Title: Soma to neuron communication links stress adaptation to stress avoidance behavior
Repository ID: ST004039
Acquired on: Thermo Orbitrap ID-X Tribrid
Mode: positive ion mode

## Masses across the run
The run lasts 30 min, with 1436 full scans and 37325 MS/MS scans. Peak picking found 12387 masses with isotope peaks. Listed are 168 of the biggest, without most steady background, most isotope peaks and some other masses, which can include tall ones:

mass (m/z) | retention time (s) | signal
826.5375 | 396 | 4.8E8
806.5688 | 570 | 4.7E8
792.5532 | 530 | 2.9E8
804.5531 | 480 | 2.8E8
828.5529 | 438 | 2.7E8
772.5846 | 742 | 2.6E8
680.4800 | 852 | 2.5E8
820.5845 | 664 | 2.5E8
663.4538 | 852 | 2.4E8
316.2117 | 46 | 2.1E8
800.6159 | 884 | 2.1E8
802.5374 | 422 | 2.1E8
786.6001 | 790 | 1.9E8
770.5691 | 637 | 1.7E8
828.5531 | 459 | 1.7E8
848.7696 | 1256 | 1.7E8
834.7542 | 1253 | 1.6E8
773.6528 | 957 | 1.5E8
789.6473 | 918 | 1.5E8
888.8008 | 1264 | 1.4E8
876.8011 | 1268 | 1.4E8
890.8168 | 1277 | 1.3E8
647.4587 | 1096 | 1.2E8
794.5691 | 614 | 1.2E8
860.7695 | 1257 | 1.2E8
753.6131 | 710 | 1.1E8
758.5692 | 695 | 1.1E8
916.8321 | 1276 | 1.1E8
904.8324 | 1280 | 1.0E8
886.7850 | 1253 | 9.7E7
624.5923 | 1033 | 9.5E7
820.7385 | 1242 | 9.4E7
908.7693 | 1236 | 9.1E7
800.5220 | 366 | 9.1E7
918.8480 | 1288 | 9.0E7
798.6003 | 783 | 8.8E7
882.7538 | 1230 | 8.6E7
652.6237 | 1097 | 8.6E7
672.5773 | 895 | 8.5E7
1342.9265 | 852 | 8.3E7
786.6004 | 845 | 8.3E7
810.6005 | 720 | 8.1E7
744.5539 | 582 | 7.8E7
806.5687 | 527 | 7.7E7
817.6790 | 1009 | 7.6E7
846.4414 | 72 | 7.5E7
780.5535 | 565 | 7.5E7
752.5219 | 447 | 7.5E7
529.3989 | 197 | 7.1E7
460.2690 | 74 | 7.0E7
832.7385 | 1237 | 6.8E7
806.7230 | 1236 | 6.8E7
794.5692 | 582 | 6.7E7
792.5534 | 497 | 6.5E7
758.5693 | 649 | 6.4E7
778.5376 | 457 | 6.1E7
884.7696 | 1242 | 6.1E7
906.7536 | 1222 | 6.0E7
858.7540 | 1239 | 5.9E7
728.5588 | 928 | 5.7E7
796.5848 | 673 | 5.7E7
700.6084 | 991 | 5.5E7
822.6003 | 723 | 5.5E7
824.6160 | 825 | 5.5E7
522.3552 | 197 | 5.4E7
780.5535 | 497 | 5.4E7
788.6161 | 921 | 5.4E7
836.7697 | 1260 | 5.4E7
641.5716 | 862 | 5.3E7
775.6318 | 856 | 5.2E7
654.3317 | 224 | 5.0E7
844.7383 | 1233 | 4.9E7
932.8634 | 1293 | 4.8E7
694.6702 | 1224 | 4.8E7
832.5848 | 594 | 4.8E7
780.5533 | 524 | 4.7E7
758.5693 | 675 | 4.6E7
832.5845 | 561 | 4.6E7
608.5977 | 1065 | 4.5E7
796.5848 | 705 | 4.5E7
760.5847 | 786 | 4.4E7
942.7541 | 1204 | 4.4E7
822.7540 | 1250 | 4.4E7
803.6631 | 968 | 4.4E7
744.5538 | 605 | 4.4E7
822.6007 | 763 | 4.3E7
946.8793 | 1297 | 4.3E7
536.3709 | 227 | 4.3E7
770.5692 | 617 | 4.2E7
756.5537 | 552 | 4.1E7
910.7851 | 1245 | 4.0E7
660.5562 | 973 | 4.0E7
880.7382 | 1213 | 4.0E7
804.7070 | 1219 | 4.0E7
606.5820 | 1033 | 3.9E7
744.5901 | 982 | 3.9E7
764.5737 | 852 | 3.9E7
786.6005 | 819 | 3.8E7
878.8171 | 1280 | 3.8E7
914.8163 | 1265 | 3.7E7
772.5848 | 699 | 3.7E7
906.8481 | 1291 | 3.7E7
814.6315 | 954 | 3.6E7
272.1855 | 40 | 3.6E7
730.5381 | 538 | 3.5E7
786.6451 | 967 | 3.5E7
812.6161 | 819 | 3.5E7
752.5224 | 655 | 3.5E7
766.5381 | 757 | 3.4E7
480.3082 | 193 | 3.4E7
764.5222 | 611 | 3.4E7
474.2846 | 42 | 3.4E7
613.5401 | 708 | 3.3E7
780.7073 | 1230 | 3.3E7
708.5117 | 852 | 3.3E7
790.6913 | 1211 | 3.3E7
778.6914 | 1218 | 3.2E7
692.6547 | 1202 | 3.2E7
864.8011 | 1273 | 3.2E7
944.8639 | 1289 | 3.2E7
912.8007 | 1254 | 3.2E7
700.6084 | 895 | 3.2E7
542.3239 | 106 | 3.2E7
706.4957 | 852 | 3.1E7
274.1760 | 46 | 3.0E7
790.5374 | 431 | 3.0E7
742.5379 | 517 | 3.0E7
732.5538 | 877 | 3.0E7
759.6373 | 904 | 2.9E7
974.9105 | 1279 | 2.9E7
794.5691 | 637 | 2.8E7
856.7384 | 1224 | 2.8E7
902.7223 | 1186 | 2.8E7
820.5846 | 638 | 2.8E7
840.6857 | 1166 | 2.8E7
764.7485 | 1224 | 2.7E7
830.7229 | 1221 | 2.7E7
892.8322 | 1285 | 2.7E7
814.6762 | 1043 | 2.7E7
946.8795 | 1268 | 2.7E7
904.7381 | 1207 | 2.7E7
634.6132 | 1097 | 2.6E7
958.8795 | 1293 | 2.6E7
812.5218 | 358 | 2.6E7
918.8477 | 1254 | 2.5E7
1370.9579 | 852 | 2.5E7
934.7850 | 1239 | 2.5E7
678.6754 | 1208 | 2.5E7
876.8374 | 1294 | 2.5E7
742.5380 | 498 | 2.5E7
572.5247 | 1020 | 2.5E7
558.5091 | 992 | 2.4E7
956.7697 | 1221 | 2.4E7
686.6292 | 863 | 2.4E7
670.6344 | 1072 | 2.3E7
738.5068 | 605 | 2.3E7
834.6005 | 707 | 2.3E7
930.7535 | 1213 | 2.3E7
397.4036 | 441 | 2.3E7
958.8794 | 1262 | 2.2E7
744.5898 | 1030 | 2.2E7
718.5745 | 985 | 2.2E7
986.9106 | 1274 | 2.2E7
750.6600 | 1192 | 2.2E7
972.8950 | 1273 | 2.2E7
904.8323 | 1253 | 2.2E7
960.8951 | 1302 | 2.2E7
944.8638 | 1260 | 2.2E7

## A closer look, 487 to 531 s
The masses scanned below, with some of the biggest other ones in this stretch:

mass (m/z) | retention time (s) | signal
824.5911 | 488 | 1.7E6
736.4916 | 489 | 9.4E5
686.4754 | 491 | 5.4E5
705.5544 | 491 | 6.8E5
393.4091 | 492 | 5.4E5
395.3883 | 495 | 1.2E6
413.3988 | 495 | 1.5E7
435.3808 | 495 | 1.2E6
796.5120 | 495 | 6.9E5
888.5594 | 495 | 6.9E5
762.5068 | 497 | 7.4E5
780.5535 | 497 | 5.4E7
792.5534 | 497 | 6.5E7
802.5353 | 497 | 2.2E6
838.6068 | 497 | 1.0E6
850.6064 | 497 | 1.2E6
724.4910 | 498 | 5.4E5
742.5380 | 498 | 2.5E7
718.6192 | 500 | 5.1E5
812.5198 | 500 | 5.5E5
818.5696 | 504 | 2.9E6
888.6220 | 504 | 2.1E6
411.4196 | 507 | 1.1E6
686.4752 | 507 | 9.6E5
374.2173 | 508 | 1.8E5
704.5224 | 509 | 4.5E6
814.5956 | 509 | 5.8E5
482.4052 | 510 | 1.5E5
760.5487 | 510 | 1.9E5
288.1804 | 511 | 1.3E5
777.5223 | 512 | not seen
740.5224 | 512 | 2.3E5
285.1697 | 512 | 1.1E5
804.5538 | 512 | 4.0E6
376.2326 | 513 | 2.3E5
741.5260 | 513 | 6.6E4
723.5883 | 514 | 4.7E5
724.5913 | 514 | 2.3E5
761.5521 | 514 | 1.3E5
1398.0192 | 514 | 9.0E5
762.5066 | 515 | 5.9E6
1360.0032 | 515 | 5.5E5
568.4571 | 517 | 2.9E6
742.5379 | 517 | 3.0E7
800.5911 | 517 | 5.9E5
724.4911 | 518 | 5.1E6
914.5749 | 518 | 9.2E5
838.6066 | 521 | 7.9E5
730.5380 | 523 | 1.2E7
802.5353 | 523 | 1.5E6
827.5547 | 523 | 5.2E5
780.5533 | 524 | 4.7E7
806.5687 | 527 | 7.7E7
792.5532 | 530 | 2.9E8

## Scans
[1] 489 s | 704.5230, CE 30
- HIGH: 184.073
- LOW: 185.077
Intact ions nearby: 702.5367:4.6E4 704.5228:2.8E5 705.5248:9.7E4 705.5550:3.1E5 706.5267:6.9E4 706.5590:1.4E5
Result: Level 3: PC 30:1 | C38H74NO8P | [M+H]+.
Peaks: 184.073 C5H15NO4P+

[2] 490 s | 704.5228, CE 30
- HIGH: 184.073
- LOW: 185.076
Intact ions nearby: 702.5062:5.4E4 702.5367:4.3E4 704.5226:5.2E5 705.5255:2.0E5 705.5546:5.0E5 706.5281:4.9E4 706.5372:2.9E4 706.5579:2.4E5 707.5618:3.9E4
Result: Lipid: PC 30:1 (C38H74NO8P, [M+H]+).
Peaks: 184.073 C5H15NO4P+

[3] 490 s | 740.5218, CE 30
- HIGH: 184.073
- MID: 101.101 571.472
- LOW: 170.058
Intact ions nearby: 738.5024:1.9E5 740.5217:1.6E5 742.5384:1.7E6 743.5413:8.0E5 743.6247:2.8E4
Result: Ion formula probably C41H75NO8P+.
Peaks: 571.472 C37H63O4+; 184.073 C5H15NO4P+; 170.058 C4H13NO4P+

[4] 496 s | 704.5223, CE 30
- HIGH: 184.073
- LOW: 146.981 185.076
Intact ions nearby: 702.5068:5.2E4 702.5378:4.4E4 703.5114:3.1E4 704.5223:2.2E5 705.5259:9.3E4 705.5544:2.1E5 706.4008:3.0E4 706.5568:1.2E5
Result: [M+H]+ of PC 30:1, C38H74NO8P.
Peaks: 184.073 C5H15NO4P+

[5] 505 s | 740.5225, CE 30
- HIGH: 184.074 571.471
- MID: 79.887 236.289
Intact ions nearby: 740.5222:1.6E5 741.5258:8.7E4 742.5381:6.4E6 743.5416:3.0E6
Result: Composition C41H75NO8P+; not identified further.

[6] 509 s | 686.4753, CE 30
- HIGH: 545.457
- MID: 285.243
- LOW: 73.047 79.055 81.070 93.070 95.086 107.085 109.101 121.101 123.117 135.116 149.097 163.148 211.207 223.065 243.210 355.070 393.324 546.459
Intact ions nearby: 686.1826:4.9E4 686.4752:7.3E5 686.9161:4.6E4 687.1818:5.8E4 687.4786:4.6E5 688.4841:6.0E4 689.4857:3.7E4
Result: [M+H]+ of PE 32:3, C37H68NO8P (rule-based lipid annotation). Sum composition; the individual chains are not resolved.
Peaks: 545.457 C35H61O4+; 285.243 C17H33O3+; 243.210 C18H27+; 163.148 C12H19+; 123.117 C9H15+; 121.101 C9H13+; 109.101 C8H13+; 107.085 C8H11+; 95.086 C7H11+; 93.070 C7H9+; 81.070 C6H9+; 79.055 C6H7+

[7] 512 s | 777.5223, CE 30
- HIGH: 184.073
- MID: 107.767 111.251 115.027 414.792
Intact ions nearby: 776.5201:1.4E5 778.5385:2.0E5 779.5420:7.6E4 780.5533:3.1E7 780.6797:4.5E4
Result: Ion formula probably C42H76NNaO8P+. The selected precursor is its M+1 isotope peak.

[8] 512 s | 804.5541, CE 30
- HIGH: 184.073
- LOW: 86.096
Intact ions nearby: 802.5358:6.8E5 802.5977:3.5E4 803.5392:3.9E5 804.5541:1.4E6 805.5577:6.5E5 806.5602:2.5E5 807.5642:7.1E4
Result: Level 3: PC 38:7 | C46H78NO8P | [M+H]+. Sum composition; the individual chains are not resolved.
Peaks: 184.073 C5H15NO4P+

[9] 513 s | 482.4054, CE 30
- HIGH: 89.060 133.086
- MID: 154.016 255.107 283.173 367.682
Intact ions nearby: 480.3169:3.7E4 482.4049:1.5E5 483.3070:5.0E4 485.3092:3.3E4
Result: C25H56NO7+; most likely C25H52O7 as [M+NH4]+. No structure assigned. Class: Organooxygen compounds.

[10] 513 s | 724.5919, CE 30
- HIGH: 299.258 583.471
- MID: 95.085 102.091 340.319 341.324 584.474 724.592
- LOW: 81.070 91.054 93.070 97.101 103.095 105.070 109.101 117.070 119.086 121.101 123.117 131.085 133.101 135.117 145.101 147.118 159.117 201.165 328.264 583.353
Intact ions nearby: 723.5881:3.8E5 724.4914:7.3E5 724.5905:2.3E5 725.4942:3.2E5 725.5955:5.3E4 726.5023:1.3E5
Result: Ion formula probably C42H79N2O7+. The selected precursor is its M+1 isotope peak. The spectrum may be mixed.

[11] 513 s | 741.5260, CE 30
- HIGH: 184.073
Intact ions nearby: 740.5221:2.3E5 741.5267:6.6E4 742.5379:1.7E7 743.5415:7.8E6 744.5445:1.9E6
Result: Composition C41H75NO8P+; not identified further. Class: Glycerophospholipids. The selected precursor is its M+1 isotope peak.

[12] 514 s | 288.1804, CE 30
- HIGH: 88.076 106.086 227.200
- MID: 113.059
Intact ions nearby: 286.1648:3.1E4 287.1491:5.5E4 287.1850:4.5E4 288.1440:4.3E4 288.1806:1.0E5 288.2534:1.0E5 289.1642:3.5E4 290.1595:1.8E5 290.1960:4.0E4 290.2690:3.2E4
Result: Composition C14H26NO5+; not identified further. This scan alone may not settle the call. The spectrum may be mixed.
Peaks: 113.059 C6H9O2+; 106.086 C4H12NO2+; 88.076 C4H10NO+

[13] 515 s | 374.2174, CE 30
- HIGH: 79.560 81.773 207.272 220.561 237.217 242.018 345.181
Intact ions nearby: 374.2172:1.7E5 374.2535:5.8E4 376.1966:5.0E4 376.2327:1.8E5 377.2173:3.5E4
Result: Ion formula probably C18H32NO7+. This scan alone may not settle the call. Some main peaks are unassigned, so the spectrum may be mixed.

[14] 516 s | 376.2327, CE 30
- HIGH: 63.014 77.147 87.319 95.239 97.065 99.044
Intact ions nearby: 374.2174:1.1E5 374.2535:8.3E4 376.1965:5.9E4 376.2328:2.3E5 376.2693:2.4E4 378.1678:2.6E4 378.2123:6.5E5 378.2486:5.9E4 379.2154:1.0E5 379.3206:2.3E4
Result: Ion formula probably C18H34NO7+. Some main peaks are unassigned, so the spectrum may be mixed.

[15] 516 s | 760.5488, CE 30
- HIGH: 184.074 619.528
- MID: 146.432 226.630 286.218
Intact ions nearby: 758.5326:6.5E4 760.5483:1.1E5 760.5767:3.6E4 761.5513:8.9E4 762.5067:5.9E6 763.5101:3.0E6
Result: Ion formula probably C41H79NO9P+. Class: Glycerophospholipids.
Peaks: 619.528 C39H71O5+; 184.074 C5H15NO4P+

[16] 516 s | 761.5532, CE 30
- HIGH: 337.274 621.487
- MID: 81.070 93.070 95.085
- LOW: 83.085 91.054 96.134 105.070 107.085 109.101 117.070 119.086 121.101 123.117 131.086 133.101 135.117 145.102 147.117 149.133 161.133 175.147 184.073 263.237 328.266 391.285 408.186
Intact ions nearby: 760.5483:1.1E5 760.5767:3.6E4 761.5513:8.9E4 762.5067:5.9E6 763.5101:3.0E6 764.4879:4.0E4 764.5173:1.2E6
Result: Tentatively the lipid PE 36:2;O (C41H78NO9P, [M+H]+). The selected precursor is its M+1 isotope peak.

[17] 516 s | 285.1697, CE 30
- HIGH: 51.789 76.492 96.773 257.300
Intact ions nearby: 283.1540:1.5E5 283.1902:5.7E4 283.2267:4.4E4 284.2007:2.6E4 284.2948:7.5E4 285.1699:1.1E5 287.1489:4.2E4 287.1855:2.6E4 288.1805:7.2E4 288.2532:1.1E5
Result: Ion formula probably C15H25O5+. This ion alone may not settle the call. Some main peaks are unassigned, so the spectrum may be mixed.

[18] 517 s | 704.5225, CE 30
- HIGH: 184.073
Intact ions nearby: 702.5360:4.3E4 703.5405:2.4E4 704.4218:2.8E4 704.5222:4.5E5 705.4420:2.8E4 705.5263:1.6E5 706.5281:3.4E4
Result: Lipid: PC 30:1 (C38H74NO8P, [M+H]+).
Peaks: 184.073 C5H15NO4P+

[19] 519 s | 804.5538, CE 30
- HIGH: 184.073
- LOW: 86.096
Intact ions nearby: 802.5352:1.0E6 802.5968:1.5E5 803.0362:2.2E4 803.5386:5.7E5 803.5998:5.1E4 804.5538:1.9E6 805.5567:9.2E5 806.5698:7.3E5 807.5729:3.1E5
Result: [M+H]+ of PC 38:7, C46H78NO8P.
Peaks: 184.073 C5H15NO4P+; 86.096 C5H12N+

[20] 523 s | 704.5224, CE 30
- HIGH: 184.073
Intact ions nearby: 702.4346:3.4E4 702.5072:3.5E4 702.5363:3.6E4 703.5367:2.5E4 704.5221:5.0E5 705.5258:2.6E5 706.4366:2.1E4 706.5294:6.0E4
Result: [M+H]+ of PC 30:1, C38H74NO8P.
Peaks: 184.073 C5H15NO4P+

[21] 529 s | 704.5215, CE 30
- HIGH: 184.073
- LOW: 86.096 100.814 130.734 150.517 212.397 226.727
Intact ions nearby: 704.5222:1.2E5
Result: Composition C38H75NO8P+; not identified further. Class: Glycerophospholipids.
Peaks: 184.073 C5H15NO4P+; 86.096 C5H12N+

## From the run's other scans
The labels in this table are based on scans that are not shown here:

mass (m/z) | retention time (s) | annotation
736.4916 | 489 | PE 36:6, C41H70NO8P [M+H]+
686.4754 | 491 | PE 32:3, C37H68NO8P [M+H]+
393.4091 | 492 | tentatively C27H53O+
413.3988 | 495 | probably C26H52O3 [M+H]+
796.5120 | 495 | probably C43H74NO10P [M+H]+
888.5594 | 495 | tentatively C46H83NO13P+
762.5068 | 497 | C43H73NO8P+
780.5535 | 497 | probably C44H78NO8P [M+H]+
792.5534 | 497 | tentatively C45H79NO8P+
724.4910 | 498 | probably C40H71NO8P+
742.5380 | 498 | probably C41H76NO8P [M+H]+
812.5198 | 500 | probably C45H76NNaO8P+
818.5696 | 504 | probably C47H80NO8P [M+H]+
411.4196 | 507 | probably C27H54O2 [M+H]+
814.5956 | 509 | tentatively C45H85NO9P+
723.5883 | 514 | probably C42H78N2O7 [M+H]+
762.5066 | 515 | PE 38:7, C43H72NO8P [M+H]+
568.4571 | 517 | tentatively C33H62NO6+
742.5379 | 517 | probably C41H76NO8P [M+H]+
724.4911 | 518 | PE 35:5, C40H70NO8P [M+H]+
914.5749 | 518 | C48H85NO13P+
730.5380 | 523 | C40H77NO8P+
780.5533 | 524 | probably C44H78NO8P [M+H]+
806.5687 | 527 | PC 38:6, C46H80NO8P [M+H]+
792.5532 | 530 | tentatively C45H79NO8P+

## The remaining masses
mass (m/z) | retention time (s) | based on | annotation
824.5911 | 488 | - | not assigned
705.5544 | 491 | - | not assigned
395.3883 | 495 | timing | probably [M+H-H2O]+ of the molecule that gives 413.3988 (C26H52O3)
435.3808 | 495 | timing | probably [M+Na]+ of the molecule that gives 413.3988 (C26H52O3)
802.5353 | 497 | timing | probably [M+Na]+ of the molecule that gives 780.5535 (C44H78NO8P)
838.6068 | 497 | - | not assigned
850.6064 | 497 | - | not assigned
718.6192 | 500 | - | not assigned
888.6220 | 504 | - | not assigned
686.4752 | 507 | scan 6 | PE 32:3, C37H68NO8P [M+H]+
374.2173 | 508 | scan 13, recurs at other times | tentatively C18H32NO7+ (the spectrum may be mixed) (perhaps background, or a peak's tail)
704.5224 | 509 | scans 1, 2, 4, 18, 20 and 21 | PC 30:1, C38H74NO8P [M+H]+
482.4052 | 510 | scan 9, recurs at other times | probably C25H52O7 [M+NH4]+ (perhaps background, or a peak's tail)
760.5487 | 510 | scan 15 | tentatively C41H79NO9P+
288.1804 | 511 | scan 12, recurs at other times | probably C14H26NO5+ (the spectrum may be mixed) (perhaps background, or a peak's tail)
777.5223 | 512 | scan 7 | perhaps an isotope peak of C42H76NNaO8P+ (not in the survey scan, so doubtful)
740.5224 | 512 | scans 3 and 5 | tentatively C41H75NO8P+
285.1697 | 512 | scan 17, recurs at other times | tentatively C15H25O5+ (the spectrum may be mixed) (perhaps background, or a peak's tail)
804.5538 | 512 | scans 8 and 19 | PC 38:7, C46H78NO8P [M+H]+
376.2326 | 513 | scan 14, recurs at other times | tentatively C18H34NO7+ (the spectrum may be mixed) (perhaps background, or a peak's tail)
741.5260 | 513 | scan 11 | perhaps an isotope peak of C41H75NO8P+
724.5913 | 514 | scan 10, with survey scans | probably an isotope peak of 723.5883
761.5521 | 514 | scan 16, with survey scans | probably an isotope peak of 760.5487
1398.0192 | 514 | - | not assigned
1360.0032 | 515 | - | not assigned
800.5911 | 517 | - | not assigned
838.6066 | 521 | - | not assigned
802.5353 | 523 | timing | probably [M+Na]+ of the molecule that gives 780.5533 (C44H78NO8P)
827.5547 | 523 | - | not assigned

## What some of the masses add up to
- At 495 s, 3 masses probably come from one molecule, C26H52O3: 413.3988 [M+H]+, 435.3808 [M+Na]+ and 395.3883 [M+H-H2O]+.
- At 497 s, 2 masses probably come from one molecule, C44H78NO8P: 780.5535 [M+H]+ and 802.5353 [M+Na]+.
- At 524 s, 2 masses probably come from one molecule, C44H78NO8P: 780.5533 [M+H]+ and 802.5353 [M+Na]+.